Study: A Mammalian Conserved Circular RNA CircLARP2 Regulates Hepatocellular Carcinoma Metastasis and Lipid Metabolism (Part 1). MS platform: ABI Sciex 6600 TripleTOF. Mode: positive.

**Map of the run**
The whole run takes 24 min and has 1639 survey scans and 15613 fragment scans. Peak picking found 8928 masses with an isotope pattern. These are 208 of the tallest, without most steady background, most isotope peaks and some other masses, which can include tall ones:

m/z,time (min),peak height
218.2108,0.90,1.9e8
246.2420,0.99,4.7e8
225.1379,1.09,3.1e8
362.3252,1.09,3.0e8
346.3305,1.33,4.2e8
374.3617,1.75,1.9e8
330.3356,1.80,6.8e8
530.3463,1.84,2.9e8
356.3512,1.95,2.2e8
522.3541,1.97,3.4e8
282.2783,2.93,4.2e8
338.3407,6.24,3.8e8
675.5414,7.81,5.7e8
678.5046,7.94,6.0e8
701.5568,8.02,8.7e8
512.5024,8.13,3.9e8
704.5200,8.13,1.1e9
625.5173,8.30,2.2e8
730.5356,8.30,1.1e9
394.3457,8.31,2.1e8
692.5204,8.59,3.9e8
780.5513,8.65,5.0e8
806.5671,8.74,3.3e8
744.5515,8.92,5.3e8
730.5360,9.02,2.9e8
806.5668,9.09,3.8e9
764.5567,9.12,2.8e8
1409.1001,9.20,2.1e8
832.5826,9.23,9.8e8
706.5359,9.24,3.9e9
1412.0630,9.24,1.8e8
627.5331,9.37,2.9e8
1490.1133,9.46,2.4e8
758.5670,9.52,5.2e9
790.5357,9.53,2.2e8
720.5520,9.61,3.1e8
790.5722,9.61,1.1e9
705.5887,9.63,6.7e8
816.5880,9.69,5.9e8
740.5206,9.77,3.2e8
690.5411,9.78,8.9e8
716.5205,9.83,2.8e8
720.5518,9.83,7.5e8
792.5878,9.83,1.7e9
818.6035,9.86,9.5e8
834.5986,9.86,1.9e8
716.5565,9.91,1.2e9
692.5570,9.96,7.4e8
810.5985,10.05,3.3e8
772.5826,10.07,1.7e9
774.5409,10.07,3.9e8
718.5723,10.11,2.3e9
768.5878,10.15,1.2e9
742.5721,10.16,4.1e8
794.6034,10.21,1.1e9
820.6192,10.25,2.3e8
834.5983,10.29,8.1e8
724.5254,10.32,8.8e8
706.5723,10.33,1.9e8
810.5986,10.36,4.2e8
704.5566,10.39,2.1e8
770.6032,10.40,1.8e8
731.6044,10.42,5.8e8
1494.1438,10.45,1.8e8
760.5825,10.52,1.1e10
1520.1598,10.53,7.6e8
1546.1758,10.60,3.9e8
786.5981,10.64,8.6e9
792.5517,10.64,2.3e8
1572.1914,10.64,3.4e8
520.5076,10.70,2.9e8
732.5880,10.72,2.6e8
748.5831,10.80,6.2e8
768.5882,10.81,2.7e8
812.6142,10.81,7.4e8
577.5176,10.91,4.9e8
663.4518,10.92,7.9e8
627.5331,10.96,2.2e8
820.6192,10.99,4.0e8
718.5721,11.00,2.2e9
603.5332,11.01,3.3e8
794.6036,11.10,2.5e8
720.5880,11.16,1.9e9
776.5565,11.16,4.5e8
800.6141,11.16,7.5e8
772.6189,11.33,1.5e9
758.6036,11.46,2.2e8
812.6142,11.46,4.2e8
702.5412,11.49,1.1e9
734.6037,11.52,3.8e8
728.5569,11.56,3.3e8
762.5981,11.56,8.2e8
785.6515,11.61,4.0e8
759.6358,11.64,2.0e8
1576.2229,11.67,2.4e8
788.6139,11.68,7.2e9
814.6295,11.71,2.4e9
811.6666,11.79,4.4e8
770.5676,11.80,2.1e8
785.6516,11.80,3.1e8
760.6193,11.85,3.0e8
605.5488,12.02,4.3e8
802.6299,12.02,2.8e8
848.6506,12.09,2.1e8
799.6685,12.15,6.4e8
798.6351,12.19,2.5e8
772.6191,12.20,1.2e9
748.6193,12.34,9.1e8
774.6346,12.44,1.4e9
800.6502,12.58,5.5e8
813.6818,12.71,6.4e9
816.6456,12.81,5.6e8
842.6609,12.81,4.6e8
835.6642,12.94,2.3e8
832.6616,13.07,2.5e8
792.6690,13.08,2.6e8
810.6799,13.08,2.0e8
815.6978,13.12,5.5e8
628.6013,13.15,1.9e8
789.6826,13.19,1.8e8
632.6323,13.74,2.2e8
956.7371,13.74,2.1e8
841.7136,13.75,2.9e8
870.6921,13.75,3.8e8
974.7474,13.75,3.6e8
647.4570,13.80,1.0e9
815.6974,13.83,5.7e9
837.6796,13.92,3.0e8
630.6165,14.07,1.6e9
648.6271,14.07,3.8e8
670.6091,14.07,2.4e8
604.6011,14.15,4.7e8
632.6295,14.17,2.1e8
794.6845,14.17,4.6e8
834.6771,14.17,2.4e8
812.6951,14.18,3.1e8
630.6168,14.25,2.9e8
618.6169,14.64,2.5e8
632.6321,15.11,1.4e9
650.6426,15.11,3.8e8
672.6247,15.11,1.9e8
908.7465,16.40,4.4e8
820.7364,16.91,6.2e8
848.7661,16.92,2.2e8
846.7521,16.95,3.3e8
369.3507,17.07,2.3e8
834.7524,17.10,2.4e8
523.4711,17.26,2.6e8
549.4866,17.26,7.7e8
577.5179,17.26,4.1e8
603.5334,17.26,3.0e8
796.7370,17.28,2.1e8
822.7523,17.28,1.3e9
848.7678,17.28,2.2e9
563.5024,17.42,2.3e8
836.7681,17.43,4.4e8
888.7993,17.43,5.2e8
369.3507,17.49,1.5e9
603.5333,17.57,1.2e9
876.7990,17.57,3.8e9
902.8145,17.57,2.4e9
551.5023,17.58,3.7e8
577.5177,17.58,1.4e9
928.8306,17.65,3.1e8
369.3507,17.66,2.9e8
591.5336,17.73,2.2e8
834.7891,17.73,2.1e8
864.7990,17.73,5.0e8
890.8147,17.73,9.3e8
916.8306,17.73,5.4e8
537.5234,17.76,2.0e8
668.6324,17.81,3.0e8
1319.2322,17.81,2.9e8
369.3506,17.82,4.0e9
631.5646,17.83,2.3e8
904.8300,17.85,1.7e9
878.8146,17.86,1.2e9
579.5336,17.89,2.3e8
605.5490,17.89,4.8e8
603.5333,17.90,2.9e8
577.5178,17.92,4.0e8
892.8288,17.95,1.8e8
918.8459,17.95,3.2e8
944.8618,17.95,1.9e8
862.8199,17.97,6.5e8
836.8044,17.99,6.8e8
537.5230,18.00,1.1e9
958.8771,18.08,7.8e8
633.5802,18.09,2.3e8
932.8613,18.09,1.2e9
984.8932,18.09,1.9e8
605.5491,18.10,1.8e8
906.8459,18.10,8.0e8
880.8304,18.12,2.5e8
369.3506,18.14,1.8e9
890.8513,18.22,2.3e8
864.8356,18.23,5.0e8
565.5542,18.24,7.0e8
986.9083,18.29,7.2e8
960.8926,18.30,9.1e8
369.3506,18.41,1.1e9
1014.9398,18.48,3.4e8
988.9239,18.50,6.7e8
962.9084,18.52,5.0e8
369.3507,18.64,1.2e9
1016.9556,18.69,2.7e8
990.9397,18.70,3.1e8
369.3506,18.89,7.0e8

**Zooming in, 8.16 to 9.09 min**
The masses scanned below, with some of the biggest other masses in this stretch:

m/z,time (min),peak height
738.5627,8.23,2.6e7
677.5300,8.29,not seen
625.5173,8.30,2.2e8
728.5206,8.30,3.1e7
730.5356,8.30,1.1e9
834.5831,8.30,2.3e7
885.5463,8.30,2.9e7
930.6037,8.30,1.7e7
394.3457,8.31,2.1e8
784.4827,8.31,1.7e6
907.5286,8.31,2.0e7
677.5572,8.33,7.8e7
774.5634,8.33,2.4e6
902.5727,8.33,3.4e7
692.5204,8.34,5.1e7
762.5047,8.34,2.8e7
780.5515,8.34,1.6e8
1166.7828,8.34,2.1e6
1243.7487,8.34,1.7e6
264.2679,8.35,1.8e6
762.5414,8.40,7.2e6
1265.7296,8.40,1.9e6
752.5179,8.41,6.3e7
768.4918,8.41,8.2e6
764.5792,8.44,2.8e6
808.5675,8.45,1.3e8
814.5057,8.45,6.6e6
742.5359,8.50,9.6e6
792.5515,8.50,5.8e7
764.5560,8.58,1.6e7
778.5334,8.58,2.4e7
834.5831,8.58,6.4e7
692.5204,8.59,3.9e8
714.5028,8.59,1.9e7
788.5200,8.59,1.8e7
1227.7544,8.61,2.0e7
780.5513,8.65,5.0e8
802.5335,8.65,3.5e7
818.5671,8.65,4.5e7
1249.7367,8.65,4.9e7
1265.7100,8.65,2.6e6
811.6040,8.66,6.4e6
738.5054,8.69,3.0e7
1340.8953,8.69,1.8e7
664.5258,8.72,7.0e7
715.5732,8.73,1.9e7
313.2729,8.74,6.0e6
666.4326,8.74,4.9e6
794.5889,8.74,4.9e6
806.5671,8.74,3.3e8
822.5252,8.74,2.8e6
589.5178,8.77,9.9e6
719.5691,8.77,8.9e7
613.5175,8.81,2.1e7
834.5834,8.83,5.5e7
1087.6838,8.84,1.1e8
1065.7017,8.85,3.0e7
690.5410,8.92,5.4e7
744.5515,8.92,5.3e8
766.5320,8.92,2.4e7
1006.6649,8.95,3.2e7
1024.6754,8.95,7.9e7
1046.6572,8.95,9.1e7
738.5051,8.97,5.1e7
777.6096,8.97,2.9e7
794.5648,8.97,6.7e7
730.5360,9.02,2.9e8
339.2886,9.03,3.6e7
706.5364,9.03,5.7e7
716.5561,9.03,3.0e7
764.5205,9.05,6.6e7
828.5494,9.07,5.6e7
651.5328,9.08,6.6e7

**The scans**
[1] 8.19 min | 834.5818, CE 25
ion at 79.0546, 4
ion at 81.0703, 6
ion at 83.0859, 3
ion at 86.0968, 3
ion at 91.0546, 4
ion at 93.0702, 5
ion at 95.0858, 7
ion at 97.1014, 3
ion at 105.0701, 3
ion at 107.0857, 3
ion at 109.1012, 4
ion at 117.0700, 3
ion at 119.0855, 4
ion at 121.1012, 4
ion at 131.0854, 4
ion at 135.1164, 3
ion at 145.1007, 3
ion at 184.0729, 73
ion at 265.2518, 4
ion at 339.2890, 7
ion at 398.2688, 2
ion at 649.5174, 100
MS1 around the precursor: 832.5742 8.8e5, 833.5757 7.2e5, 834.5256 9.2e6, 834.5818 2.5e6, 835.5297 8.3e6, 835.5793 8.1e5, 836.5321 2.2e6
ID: Likely the lipid PC 36:2;O3 (C44H84NO11P, [M+H]+). A better scan would help confirm this. (p = 0.71) The spectrum may be mixed.
Assigned peaks:
81.0703: C6H9+
91.0546: C7H7+
93.0702: C7H9+
95.0858: C7H11+
121.1012: C9H13+
184.0729: C5H15NO4P+
265.2518: C18H33O+
339.2890: C21H39O3+

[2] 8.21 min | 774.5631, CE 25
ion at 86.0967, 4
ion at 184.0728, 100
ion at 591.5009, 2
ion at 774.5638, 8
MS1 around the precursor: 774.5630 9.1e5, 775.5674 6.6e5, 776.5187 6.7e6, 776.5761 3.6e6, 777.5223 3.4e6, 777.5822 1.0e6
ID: Likely the lipid PC 34:2;O (C42H80NO9P, [M+H]+). (p = 0.85).
Assigned peaks:
86.0967: C5H12N+
184.0728: C5H15NO4P+
774.5638: precursor

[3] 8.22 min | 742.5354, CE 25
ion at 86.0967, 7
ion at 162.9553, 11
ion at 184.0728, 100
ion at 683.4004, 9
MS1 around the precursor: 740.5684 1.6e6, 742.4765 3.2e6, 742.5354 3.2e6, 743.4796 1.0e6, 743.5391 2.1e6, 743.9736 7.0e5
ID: Ion formula probably C41H77NO8P+. The spectrum may be mixed.
Assigned peaks:
86.0967: C5H12N+
184.0728: C5H15NO4P+

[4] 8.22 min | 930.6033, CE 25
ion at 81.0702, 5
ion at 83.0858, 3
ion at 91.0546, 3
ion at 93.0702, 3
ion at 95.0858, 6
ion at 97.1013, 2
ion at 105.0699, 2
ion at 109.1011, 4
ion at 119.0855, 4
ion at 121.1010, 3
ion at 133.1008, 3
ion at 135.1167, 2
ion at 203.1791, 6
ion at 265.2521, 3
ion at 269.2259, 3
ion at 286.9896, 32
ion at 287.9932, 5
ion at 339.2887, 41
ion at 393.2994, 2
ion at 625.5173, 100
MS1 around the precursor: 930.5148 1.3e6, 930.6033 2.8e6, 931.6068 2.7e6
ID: A weak lead: PI 40:5, C49H85O13P, [M+NH4]+. (p = 0.53).
Assigned peaks:
81.0702: C6H9+
95.0858: C7H11+
203.1791: C15H23+
339.2887: C21H39O3+
625.5173: C34H74O7P+

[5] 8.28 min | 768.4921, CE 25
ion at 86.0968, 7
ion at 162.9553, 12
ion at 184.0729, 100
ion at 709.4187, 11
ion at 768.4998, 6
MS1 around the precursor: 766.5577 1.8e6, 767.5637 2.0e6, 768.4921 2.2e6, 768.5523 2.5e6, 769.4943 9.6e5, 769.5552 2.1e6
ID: C40H76KNO8P+; most likely C40H76NO8P as [M+K]+. No structure assigned. (p = 0.74) Likely class: Glycerophospholipids. This ion alone may not settle the call. The spectrum may be mixed.
Assigned peaks:
86.0968: C5H12N+
162.9553: C2H5KO4P+
709.4187: C37H67KO8P+ (C3H9N lost)
768.4998: precursor

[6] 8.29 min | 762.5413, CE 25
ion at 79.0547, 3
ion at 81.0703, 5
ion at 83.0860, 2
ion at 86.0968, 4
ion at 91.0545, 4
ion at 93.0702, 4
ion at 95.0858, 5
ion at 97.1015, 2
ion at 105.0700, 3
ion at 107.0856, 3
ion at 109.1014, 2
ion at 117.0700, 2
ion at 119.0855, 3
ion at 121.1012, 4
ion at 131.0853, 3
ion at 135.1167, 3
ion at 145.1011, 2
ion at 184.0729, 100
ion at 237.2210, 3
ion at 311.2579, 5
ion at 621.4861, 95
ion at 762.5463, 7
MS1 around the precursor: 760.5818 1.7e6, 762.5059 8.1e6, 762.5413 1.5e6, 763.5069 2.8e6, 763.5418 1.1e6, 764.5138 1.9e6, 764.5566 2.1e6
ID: A weak lead: PC 36:5, C44H78NO8P, [M+H-H2O]+. This ion alone may not settle the call. (p = 0.57) The spectrum may be mixed.
Assigned peaks:
81.0703: C6H9+
93.0702: C7H9+
95.0858: C7H11+
184.0729: C5H15NO4P+
311.2579: C19H35O3+
762.5463: precursor

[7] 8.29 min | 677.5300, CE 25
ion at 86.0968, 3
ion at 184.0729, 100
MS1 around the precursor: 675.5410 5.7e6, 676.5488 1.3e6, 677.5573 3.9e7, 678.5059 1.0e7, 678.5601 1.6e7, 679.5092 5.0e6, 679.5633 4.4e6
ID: Likely the lipid PC O-29:1 (C37H74NO7P, [M+H]+). The selected precursor is its M+1 isotope peak. (p = 0.79)

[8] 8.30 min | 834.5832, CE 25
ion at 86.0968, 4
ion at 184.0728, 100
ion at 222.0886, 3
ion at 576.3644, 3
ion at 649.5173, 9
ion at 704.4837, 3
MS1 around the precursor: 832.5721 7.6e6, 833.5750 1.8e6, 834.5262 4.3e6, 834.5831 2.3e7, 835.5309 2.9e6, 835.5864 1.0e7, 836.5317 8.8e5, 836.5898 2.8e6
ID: A weak lead: PC 36:2;O3, C44H84NO11P, [M+H]+. (p = 0.51).
Assigned peaks:
184.0728: C5H15NO4P+

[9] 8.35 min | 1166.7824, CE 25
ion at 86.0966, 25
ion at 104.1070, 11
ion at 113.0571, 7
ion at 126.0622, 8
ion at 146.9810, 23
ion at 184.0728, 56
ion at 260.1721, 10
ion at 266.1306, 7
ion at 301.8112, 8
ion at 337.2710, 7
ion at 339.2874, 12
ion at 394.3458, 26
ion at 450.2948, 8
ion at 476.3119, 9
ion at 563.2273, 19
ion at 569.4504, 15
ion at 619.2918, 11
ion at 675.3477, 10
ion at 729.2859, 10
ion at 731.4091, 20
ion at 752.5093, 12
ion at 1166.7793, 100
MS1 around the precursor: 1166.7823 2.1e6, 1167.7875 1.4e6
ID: Fragments with one fitting formula: 104.1070 C5H14NO+, 86.0966 C5H12N+. No formula scored well. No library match.

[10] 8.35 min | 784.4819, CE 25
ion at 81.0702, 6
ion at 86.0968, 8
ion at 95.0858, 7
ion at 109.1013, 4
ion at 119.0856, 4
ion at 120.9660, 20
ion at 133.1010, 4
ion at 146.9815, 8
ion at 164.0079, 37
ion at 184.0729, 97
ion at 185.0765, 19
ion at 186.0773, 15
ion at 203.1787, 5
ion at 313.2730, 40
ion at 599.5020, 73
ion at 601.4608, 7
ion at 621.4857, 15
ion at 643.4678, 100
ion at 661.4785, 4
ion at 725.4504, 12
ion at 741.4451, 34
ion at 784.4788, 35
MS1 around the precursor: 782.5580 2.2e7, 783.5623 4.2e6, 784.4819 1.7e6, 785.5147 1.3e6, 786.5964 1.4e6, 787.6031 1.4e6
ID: Fragments with one fitting formula: 95.0858 C7H11+, 86.0968 C5H12N+, 81.0702 C6H9+. No formula scored well. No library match.

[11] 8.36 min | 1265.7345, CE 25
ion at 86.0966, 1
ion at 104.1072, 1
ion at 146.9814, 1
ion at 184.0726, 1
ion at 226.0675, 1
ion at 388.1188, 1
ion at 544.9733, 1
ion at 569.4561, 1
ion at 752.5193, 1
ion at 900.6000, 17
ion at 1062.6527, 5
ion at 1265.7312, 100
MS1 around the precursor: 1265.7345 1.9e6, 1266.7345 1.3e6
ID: Ion formula probably C60H110N2NaO24+. This ion alone may not settle the call. (p = 0.55).
Assigned peaks:
388.1188: C23H18NO5+
900.6000: C46H87NNaO14+
1265.7312: precursor

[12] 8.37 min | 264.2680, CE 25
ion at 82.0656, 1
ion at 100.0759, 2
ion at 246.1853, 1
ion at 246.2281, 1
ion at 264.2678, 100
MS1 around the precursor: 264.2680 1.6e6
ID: Ion formula C18H34N+; adduct and structure open. This ion alone may not settle the call.

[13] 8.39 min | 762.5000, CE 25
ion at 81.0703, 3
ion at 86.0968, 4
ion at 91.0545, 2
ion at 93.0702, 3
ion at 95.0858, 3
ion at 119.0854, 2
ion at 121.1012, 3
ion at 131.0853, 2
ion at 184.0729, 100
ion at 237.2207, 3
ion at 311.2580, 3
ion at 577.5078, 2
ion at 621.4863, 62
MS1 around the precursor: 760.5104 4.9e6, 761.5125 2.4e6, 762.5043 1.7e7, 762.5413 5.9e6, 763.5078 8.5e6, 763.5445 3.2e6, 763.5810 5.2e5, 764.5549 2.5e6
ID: Ion formula probably C41H74NNaO8P+. A better scan would help confirm this. (p = 0.76)

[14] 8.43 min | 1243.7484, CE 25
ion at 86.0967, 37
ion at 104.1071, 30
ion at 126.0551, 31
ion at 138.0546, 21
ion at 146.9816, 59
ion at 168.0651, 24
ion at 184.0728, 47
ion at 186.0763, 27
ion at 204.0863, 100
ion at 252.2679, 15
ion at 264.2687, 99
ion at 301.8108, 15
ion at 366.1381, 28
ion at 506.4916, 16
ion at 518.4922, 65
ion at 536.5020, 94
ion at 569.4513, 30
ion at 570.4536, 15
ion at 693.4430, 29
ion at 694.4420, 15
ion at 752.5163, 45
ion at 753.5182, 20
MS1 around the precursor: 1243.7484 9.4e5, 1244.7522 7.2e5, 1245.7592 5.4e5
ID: Fragments with one fitting formula: 138.0546 C7H8NO2+, 126.0551 C6H8NO2+, 104.1071 C5H14NO+, 86.0967 C5H12N+. No formula scored well. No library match.

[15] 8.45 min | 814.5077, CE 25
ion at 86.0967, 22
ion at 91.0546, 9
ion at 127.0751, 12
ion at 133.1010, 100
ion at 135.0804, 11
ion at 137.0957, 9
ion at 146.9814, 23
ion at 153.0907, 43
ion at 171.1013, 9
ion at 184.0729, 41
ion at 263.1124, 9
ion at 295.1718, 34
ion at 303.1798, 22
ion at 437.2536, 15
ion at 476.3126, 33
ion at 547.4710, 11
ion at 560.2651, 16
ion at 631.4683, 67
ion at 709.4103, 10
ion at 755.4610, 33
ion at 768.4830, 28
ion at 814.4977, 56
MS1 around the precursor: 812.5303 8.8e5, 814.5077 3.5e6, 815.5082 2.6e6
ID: Fragments with one fitting formula: 171.1013 C9H15O3+, 137.0957 C9H13O+, 135.0804 C9H11O+, 133.1010 C10H13+, 127.0751 C7H11O2+, 91.0546 C7H7+, 86.0967 C5H12N+. No formula scored well. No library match.

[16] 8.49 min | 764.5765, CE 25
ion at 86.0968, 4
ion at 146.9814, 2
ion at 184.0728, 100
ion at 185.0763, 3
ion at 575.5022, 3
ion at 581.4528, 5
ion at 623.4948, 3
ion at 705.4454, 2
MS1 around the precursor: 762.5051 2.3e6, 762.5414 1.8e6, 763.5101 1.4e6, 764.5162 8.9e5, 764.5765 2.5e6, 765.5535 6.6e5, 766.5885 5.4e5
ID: A weak lead: PC 33:0;O, C41H82NO9P, [M+H]+. A better scan would help confirm this. (p = 0.71).
Assigned peaks:
86.0968: C5H12N+
184.0728: C5H15NO4P+
581.4528: C31H66O7P+

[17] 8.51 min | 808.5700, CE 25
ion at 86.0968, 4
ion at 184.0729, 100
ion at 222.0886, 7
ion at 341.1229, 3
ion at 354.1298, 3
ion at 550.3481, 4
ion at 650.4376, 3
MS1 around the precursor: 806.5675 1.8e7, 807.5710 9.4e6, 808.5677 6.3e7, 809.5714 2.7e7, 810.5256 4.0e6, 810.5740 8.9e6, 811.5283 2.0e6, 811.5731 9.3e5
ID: C42H83NO11P+; most likely C42H82NO11P as [M+H]+. No structure assigned. (p = 0.86). Likely class: Glycerophospholipids.
Assigned peaks:
184.0729: C5H15NO4P+
222.0886: C8H17NO4P+

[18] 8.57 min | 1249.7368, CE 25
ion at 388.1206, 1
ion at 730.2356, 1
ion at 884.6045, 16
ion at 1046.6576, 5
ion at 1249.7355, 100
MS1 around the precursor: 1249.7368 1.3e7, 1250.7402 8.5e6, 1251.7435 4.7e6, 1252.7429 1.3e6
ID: [M+Na]+ of C60H110N2O23; a weak lead is CCCCCCCCCCCCCC=CC(O)C(COC1OC(CO)C(OC2OC(CO)C(OC3OC(CO)C(O)C(O)C3NC(C)=O)C(OC3OC(CO)C(O)C(O)C3O)C2O)C(O)C1O)NC(=O)CCCCCCCCCCCCCCC or something close to it. (p = 0.52) Likely class: Sphingolipids.

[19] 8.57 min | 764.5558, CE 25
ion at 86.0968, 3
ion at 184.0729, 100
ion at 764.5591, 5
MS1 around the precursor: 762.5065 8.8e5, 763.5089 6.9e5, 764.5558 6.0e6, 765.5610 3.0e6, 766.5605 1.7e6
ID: Ion formula probably C44H79NO7P+. (p = 0.81). Likely class: Glycerophospholipids.
Assigned peaks:
184.0729: C5H15NO4P+
764.5591: precursor

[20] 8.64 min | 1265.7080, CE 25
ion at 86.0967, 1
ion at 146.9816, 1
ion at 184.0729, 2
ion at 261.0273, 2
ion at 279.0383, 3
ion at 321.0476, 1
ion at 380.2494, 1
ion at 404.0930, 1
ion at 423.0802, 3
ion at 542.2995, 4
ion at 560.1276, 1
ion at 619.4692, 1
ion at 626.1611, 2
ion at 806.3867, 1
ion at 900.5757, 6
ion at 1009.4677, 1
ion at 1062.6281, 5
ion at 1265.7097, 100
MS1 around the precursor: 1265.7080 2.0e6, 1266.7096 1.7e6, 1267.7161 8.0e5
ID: Elutes with scan 18, and together they fit one molecule, C60H110N2O23, as [M+Na]+ there and [M+K]+ here. From this scan alone: [M+K]+ of C60H110N2O23; a weak lead is CCCCCCCCCCCCCC=CC(O)C(COC1OC(CO)C(OC2OC(COC3OC(CO)C(O)C(O)C3NC(C)=O)C(O)C(OC3OC(CO)C(O)C(O)C3O)C2O)C(O)C1O)NC(=O)CCCCCCCCCCCCCCC or something close to it. This ion alone may not settle the call. (p = 0.51).
Assigned peaks:
86.0967: C5H12N+
261.0273: C10H10KN2O4+
279.0383: C10H12KN2O5+
321.0476: C12H14KN2O6+
380.2494: C29H32+•
404.0930: C26H14NO4+
806.3867: C30H64NO23+
1062.6281: C49H94N2O22+•
1265.7097: precursor

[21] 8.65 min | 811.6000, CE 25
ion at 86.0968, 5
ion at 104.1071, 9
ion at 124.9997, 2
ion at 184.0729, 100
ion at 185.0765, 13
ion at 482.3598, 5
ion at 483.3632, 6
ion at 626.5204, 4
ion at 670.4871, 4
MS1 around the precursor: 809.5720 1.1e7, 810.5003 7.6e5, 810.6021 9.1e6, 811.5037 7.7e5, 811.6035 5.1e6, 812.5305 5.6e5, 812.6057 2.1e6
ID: Lipid PC 38:4 (C46H84NO8P, [M+H]+); chains and positions are not fixed. The selected precursor is its M+1 isotope peak. (p = 0.91)

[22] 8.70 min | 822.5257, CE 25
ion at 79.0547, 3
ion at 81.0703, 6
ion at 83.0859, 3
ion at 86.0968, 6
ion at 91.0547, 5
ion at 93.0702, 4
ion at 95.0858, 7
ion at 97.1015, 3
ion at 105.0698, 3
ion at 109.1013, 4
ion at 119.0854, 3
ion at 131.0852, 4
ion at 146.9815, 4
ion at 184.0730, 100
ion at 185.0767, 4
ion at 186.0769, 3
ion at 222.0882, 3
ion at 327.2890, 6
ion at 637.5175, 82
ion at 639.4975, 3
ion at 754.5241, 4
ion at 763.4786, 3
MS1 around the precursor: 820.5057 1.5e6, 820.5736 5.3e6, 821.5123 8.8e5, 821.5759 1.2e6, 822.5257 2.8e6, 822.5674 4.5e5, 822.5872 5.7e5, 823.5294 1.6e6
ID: C45H77NO10P+; most likely C45H76NO10P as [M+H]+. No structure assigned. (p = 0.98). Likely class: Glycerophospholipids.
Assigned peaks:
81.0703: C6H9+
86.0968: C5H12N+
91.0547: C7H7+
95.0858: C7H11+
109.1013: C8H13+
184.0730: C5H15NO4P+
327.2890: C20H39O3+

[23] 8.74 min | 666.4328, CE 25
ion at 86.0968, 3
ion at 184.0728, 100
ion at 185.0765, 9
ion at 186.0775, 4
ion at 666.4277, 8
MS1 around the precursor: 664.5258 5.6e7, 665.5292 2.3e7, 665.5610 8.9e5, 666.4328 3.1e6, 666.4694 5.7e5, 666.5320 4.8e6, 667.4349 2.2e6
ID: A weak lead: PC 25:1;O2, C33H64NO10P, [M+H]+. (p = 0.82) The spectrum may be mixed.
Assigned peaks:
184.0728: C5H15NO4P+
666.4277: precursor

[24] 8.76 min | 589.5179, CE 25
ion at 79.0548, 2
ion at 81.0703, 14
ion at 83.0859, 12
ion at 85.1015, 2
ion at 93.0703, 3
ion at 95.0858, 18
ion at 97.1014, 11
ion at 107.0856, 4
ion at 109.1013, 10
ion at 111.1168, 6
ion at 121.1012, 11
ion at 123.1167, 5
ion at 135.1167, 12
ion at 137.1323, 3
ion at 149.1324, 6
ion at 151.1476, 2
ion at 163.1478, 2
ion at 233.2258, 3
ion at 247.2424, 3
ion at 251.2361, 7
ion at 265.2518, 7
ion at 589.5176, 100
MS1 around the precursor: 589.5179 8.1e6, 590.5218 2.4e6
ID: Ion formula probably C38H69O4+.
Assigned peaks:
79.0548: C6H7+
81.0703: C6H9+
83.0859: C6H11+
85.1015: C6H13+
93.0703: C7H9+
95.0858: C7H11+
97.1014: C7H13+
107.0856: C8H11+
109.1013: C8H13+
111.1168: C8H15+
121.1012: C9H13+
123.1167: C9H15+
135.1167: C10H15+
137.1323: C10H17+
149.1324: C11H17+
151.1476: C11H19+
163.1478: C12H19+
233.2258: C17H29+
247.2424: C18H31+
251.2361: C17H31O+
265.2518: C18H33O+
589.5176: precursor

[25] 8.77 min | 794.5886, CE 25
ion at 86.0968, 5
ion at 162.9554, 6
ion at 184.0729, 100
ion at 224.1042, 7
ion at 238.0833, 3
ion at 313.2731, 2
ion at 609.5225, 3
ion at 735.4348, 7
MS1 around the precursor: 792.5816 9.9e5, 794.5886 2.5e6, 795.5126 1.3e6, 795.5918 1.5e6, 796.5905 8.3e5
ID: C42H85NO10P+; most likely C42H84NO10P as [M+H]+. No structure assigned. (p = 0.75). Likely class: Glycerophospholipids.
Assigned peaks:
86.0968: C5H12N+
184.0729: C5H15NO4P+
224.1042: C8H19NO4P+

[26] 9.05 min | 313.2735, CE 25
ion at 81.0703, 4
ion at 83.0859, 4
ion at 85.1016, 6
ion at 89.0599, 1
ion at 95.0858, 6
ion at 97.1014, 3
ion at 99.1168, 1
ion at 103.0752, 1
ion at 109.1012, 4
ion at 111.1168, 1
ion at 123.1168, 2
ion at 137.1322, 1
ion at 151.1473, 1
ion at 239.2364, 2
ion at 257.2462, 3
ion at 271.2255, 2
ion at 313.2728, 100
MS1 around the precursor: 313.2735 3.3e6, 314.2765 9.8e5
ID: Ion formula C19H37O3+; adduct and structure open. (p = 1.00). Likely class: Glycerolipids. May be an in-source fragment.
Assigned peaks:
81.0703: C6H9+
83.0859: C6H11+
85.1016: C6H13+
95.0858: C7H11+
97.1014: C7H13+
99.1168: C7H15+
103.0752: C5H11O2+
109.1012: C8H13+
111.1168: C8H15+
123.1168: C9H15+
137.1322: C10H17+
151.1473: C11H19+
239.2364: C16H31O+ (C3H6O2 lost)
313.2728: precursor

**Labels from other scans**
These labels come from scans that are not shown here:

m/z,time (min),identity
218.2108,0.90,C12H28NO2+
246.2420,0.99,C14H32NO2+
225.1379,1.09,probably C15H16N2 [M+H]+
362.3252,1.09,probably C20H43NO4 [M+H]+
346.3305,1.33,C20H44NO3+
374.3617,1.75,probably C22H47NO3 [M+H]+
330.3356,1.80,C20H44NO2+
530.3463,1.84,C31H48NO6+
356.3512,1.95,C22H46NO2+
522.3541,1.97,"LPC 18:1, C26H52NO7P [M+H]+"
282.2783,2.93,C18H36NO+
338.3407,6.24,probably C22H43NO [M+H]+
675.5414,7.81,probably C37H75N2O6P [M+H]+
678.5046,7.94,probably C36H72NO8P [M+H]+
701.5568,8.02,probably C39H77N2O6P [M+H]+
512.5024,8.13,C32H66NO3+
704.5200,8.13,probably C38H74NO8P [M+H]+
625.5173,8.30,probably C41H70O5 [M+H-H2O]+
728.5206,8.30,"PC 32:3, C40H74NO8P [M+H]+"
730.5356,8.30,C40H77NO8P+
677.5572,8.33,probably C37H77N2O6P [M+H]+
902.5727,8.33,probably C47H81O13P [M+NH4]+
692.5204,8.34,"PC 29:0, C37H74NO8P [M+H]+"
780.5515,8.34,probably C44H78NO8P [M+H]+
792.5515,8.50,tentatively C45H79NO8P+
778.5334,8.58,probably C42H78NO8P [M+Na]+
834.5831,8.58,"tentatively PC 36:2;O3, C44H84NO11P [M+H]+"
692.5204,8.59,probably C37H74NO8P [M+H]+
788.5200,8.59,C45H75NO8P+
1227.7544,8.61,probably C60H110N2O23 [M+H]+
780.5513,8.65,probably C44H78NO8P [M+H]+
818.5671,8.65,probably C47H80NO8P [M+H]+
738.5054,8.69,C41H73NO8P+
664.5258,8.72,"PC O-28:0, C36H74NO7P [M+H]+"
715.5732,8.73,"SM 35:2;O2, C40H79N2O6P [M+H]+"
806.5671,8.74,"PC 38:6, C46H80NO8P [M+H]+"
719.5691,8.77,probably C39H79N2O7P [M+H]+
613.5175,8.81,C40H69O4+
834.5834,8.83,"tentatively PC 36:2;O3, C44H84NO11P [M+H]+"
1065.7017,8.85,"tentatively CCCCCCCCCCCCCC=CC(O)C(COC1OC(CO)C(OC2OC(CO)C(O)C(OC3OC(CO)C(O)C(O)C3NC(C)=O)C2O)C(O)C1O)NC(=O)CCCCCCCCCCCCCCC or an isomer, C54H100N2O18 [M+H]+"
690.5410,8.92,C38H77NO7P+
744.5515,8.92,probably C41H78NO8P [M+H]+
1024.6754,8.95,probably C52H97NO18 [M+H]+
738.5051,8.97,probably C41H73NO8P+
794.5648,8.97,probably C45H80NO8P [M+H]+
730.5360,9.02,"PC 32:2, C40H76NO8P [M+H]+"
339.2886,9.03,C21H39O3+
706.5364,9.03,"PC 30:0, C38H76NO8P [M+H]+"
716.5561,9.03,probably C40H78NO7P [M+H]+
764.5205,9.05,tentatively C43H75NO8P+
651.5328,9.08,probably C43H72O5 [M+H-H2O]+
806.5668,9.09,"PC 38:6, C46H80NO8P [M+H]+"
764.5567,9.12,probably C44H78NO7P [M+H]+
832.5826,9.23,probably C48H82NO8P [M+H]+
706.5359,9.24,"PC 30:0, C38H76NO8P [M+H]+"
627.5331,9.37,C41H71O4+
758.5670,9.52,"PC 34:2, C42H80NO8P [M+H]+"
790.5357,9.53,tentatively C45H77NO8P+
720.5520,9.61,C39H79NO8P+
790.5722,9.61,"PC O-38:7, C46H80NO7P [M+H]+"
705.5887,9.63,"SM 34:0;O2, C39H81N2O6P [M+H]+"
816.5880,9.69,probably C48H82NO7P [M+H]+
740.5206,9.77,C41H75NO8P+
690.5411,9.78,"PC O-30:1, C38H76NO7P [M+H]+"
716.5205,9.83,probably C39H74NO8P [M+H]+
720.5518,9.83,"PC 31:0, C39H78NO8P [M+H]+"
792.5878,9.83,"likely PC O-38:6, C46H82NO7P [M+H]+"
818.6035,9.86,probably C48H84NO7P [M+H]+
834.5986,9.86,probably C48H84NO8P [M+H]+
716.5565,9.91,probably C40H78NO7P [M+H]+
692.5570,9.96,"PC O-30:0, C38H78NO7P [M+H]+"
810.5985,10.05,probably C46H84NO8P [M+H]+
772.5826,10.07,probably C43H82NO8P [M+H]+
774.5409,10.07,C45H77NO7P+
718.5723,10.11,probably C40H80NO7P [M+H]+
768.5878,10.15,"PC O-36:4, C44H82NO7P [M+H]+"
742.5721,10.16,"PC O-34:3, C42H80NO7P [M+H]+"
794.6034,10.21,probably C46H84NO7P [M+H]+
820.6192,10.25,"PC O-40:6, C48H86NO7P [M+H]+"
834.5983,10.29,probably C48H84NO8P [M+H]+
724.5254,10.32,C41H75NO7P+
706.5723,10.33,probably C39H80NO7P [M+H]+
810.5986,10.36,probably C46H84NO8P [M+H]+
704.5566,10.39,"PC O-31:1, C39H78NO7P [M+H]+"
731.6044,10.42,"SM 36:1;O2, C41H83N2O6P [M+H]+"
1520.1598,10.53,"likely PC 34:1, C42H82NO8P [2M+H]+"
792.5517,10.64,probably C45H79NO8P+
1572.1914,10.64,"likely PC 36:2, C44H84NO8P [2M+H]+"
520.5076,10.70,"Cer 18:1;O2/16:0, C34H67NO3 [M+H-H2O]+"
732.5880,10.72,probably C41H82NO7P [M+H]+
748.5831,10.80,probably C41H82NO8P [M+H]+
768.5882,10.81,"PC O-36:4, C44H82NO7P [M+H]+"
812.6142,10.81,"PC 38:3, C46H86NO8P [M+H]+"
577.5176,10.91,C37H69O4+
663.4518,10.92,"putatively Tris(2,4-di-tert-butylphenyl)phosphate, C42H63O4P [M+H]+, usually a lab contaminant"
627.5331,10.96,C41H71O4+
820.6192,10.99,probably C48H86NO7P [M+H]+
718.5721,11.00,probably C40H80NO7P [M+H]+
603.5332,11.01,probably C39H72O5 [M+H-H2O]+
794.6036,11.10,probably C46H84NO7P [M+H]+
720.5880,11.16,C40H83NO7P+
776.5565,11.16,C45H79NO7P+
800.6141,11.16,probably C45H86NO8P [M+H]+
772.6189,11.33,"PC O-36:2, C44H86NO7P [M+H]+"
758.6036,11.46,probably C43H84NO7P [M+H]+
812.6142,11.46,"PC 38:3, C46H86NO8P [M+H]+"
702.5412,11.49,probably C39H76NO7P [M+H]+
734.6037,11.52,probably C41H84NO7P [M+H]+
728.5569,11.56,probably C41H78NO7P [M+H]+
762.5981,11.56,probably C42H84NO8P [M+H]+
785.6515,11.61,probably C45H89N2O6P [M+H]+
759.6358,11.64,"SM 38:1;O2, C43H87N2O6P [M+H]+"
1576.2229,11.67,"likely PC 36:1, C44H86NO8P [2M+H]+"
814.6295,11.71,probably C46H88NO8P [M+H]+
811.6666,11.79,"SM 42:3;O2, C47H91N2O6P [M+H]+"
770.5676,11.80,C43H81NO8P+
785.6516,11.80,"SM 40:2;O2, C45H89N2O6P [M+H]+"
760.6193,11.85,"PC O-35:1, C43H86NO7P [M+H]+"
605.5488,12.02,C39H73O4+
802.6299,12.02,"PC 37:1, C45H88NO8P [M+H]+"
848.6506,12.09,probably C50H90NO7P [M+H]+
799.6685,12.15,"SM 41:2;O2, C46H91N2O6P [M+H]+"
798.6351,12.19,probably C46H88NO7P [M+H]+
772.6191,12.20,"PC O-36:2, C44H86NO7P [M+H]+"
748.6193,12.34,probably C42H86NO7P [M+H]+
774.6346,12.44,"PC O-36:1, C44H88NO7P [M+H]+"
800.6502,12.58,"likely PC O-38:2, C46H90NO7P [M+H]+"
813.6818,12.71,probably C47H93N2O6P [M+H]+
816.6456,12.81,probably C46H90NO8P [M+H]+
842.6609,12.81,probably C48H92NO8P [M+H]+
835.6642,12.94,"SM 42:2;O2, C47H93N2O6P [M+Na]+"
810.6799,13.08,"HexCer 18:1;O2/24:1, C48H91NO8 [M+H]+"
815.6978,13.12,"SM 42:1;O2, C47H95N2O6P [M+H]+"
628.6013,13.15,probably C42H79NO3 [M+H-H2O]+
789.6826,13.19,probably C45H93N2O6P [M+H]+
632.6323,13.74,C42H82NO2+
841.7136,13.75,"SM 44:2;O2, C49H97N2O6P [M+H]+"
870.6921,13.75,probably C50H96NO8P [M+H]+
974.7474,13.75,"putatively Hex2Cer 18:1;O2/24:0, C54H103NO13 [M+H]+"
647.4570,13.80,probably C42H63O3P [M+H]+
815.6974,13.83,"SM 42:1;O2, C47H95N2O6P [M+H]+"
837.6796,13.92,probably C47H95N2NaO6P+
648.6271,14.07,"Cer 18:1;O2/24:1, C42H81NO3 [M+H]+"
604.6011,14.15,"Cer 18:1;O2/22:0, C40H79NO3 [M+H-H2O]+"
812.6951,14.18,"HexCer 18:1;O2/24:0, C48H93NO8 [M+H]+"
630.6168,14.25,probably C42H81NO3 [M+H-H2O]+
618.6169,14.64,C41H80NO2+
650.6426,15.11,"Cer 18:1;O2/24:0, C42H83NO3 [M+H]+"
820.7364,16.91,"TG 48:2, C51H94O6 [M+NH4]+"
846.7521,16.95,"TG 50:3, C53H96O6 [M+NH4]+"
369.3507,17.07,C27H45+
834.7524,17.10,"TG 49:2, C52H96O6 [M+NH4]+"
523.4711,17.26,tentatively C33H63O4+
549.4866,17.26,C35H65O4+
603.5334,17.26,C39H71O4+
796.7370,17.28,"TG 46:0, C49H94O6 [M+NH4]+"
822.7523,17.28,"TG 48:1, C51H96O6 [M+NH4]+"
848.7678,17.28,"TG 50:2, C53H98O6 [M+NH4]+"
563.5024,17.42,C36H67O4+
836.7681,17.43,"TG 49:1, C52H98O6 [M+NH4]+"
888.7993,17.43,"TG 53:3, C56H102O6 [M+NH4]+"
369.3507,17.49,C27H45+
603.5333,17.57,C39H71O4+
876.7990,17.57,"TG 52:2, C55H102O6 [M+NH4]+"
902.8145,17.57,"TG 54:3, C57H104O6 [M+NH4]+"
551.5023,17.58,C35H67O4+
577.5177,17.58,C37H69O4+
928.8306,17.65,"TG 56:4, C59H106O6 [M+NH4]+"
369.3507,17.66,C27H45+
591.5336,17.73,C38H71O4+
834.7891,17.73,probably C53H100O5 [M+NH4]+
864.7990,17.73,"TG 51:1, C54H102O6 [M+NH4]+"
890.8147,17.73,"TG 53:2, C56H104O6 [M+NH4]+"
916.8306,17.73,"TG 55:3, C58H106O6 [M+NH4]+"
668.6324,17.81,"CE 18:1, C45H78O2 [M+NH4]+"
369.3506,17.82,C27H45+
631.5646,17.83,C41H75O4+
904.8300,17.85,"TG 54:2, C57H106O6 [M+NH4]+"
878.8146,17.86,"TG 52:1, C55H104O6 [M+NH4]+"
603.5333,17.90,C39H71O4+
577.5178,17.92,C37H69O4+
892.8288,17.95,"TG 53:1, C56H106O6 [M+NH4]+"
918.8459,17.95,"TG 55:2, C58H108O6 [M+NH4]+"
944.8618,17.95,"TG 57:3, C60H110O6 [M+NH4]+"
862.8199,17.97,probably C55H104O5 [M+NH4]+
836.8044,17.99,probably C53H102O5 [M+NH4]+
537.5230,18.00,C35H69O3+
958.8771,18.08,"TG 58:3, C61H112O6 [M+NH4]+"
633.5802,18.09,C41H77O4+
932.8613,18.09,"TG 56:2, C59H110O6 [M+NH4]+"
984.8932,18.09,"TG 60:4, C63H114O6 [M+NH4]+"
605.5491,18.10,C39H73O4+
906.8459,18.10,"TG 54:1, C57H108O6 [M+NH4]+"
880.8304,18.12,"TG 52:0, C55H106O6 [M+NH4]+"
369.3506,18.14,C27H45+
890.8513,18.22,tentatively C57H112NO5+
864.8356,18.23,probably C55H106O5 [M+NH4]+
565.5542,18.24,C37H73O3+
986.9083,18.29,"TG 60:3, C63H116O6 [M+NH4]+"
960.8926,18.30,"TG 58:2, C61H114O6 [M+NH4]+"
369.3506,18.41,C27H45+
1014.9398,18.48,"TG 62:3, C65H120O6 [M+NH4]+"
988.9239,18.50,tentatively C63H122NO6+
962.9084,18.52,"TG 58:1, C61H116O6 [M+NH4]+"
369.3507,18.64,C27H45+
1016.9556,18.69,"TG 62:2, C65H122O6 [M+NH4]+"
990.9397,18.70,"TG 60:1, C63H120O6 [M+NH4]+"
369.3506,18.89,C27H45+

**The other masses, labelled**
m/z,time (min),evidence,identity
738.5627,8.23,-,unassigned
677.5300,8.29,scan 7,"perhaps an isotope peak of C37H75NO7P+ (not in the survey scan, so doubtful)"
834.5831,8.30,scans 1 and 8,"likely PC 36:2;O3, C44H84NO11P [M+H]+ (the spectrum may be mixed)"
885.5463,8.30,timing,probably [M+H]+ of the molecule that gives 902.5727 (C47H81O13P)
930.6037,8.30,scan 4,"tentatively PI 40:5, C49H85O13P [M+NH4]+"
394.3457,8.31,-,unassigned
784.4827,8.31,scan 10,unassigned
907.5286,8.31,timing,probably [M+Na]+ of the molecule that gives 902.5727 (C47H81O13P)
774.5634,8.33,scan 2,"likely PC 34:2;O, C42H80NO9P [M+H]+"
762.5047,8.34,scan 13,tentatively C41H74NNaO8P+
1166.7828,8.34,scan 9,unassigned
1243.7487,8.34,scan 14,unassigned
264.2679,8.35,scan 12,probably C18H34N+
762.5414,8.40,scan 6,"tentatively PC 36:5, C44H78NO8P [M+H-H2O]+ (the spectrum may be mixed)"
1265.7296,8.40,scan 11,tentatively C60H110N2NaO24+
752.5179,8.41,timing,probably [M+Na]+ of the molecule that gives 768.4918 (C40H76NO8P)
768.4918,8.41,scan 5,probably C40H76NO8P [M+K]+ (the spectrum may be mixed)
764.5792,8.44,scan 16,"tentatively PC 33:0;O, C41H82NO9P [M+H]+"
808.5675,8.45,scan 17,probably C42H82NO11P [M+H]+
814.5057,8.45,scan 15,unassigned
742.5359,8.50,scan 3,tentatively C41H77NO8P+ (the spectrum may be mixed)
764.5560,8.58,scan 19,tentatively C44H79NO7P+
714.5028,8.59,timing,probably [M+Na]+ of the molecule that gives 692.5204 (C37H74NO8P)
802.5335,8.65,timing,probably [M+Na]+ of the molecule that gives 780.5513 (C44H78NO8P)
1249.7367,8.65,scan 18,"tentatively CCCCCCCCCCCCCC=CC(O)C(COC1OC(CO)C(OC2OC(CO)C(OC3OC(CO)C(O)C(O)C3NC(C)=O)C(OC3OC(CO)C(O)C(O)C3O)C2O)C(O)C1O)NC(=O)CCCCCCCCCCCCCCC or an isomer, C60H110N2O23 [M+Na]+"
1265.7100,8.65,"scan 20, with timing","tentatively CCCCCCCCCCCCCC=CC(O)C(COC1OC(CO)C(OC2OC(COC3OC(CO)C(O)C(O)C3NC(C)=O)C(O)C(OC3OC(CO)C(O)C(O)C3O)C2O)C(O)C1O)NC(=O)CCCCCCCCCCCCCCC or an isomer, C60H110N2O23 [M+K]+, though it may just be [M+K]+ of the molecule that gives 1249.7367 (C60H110N2O23)"
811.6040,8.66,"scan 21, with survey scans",probably an isotope peak of 810.6017
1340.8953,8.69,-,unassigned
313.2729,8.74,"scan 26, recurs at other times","C19H37O3+ (perhaps background, or a peak's tail)"
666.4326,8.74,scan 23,"tentatively PC 25:1;O2, C33H64NO10P [M+H]+ (the spectrum may be mixed)"
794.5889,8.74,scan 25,probably C42H84NO10P [M+H]+
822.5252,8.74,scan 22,probably C45H76NO10P [M+H]+
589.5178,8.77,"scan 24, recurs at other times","tentatively C38H69O4+ (perhaps background, or a peak's tail)"
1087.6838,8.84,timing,probably [M+Na]+ of the molecule that gives 1065.7017 (C54H100N2O18)
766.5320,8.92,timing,probably [M+Na]+ of the molecule that gives 744.5515 (C41H78NO8P)
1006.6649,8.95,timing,probably [M+H-H2O]+ of the molecule that gives 1024.6754 (C52H97NO18)
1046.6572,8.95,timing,probably [M+Na]+ of the molecule that gives 1024.6754 (C52H97NO18)
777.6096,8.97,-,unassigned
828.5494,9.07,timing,probably [M+Na]+ of the molecule that gives 806.5668 (PC 38:6)
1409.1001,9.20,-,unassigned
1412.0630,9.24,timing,probably [2M+H]+ of the molecule that gives 706.5359 (PC 30:0)
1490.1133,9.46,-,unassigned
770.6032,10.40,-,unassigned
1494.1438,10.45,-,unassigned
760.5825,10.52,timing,probably [M+H]+ of the molecule that gives 1520.1598 (likely PC 34:1)
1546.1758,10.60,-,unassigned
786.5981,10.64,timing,probably [M+H]+ of the molecule that gives 1572.1914 (likely PC 36:2)
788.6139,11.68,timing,probably [M+H]+ of the molecule that gives 1576.2229 (likely PC 36:1)
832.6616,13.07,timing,probably [M+Na]+ of the molecule that gives 810.6799 (HexCer 18:1;O2/24:1)
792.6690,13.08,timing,probably [M+H-H2O]+ of the molecule that gives 810.6799 (HexCer 18:1;O2/24:1)
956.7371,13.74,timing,probably [M+H-H2O]+ of the molecule that gives 974.7474 (putatively Hex2Cer 18:1;O2/24:0)
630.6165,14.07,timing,probably [M+H-H2O]+ of the molecule that gives 648.6271 (Cer 18:1;O2/24:1)
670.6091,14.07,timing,probably [M+Na]+ of the molecule that gives 648.6271 (Cer 18:1;O2/24:1)
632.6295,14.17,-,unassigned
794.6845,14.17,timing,probably [M+H-H2O]+ of the molecule that gives 812.6951 (HexCer 18:1;O2/24:0)
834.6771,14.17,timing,probably [M+Na]+ of the molecule that gives 812.6951 (HexCer 18:1;O2/24:0)
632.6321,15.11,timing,probably [M+H-H2O]+ of the molecule that gives 650.6426 (Cer 18:1;O2/24:0)
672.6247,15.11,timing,probably [M+Na]+ of the molecule that gives 650.6426 (Cer 18:1;O2/24:0)
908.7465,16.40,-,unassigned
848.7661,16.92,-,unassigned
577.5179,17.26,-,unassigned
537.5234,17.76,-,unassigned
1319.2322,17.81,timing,probably [2M+NH4]+ of the molecule that gives 668.6324 (CE 18:1)
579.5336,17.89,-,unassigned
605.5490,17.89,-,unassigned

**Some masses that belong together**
- At 8.33 min, 3 masses probably come from one molecule, C47H81O13P: 902.5727 [M+NH4]+, 885.5463 [M+H]+ and 907.5286 [M+Na]+.
- At 8.41 min, 2 masses probably come from one molecule, C40H76NO8P: 768.4918 [M+K]+ and 752.5179 [M+Na]+.
- At 8.59 min, 2 masses probably come from one molecule, C37H74NO8P: 692.5204 [M+H]+ and 714.5028 [M+Na]+.
- At 8.65 min, 2 masses probably come from one molecule, C44H78NO8P: 780.5513 [M+H]+ and 802.5335 [M+Na]+.
- At 8.85 min, 2 masses probably come from one molecule, tentatively CCCCCCCCCCCCCC=CC(O)C(COC1OC(CO)C(OC2OC(CO)C(O)C(OC3OC(CO)C(O)C(O)C3NC(C)=O)C2O)C(O)C1O)NC(=O)CCCCCCCCCCCCCCC or an isomer (C54H100N2O18): 1065.7017 [M+H]+ and 1087.6838 [M+Na]+.
- At 8.92 min, 2 masses probably come from one molecule, C41H78NO8P: 744.5515 [M+H]+ and 766.5320 [M+Na]+.
- At 8.95 min, 3 masses probably come from one molecule, C52H97NO18: 1024.6754 [M+H]+, 1046.6572 [M+Na]+ and 1006.6649 [M+H-H2O]+.
- At 9.09 min, 2 masses probably come from one molecule, PC 38:6 (C46H80NO8P): 806.5668 [M+H]+ and 828.5494 [M+Na]+.
- At 9.24 min, 2 masses probably come from one molecule, PC 30:0 (C38H76NO8P): 706.5359 [M+H]+ and 1412.0630 [2M+H]+.
- At 10.53 min, 2 masses probably come from one molecule, likely PC 34:1 (C42H82NO8P): 1520.1598 [2M+H]+ and 760.5825 [M+H]+.
- At 10.64 min, 2 masses probably come from one molecule, likely PC 36:2 (C44H84NO8P): 1572.1914 [2M+H]+ and 786.5981 [M+H]+.
- At 11.67 min, 2 masses probably come from one molecule, likely PC 36:1 (C44H86NO8P): 1576.2229 [2M+H]+ and 788.6139 [M+H]+.
- At 13.08 min, 3 masses probably come from one molecule, HexCer 18:1;O2/24:1 (C48H91NO8): 810.6799 [M+H]+, 832.6616 [M+Na]+ and 792.6690 [M+H-H2O]+.
- At 13.75 min, 2 masses probably come from one molecule, putatively Hex2Cer 18:1;O2/24:0 (C54H103NO13): 974.7474 [M+H]+ and 956.7371 [M+H-H2O]+.
- At 14.07 min, 3 masses probably come from one molecule, Cer 18:1;O2/24:1 (C42H81NO3): 648.6271 [M+H]+, 670.6091 [M+Na]+ and 630.6165 [M+H-H2O]+.
- At 14.18 min, 3 masses probably come from one molecule, HexCer 18:1;O2/24:0 (C48H93NO8): 812.6951 [M+H]+, 834.6771 [M+Na]+ and 794.6845 [M+H-H2O]+.
- At 15.11 min, 3 masses probably come from one molecule, Cer 18:1;O2/24:0 (C42H83NO3): 650.6426 [M+H]+, 672.6247 [M+Na]+ and 632.6321 [M+H-H2O]+.
- At 17.81 min, 2 masses probably come from one molecule, CE 18:1 (C45H78O2): 668.6324 [M+NH4]+ and 1319.2322 [2M+NH4]+.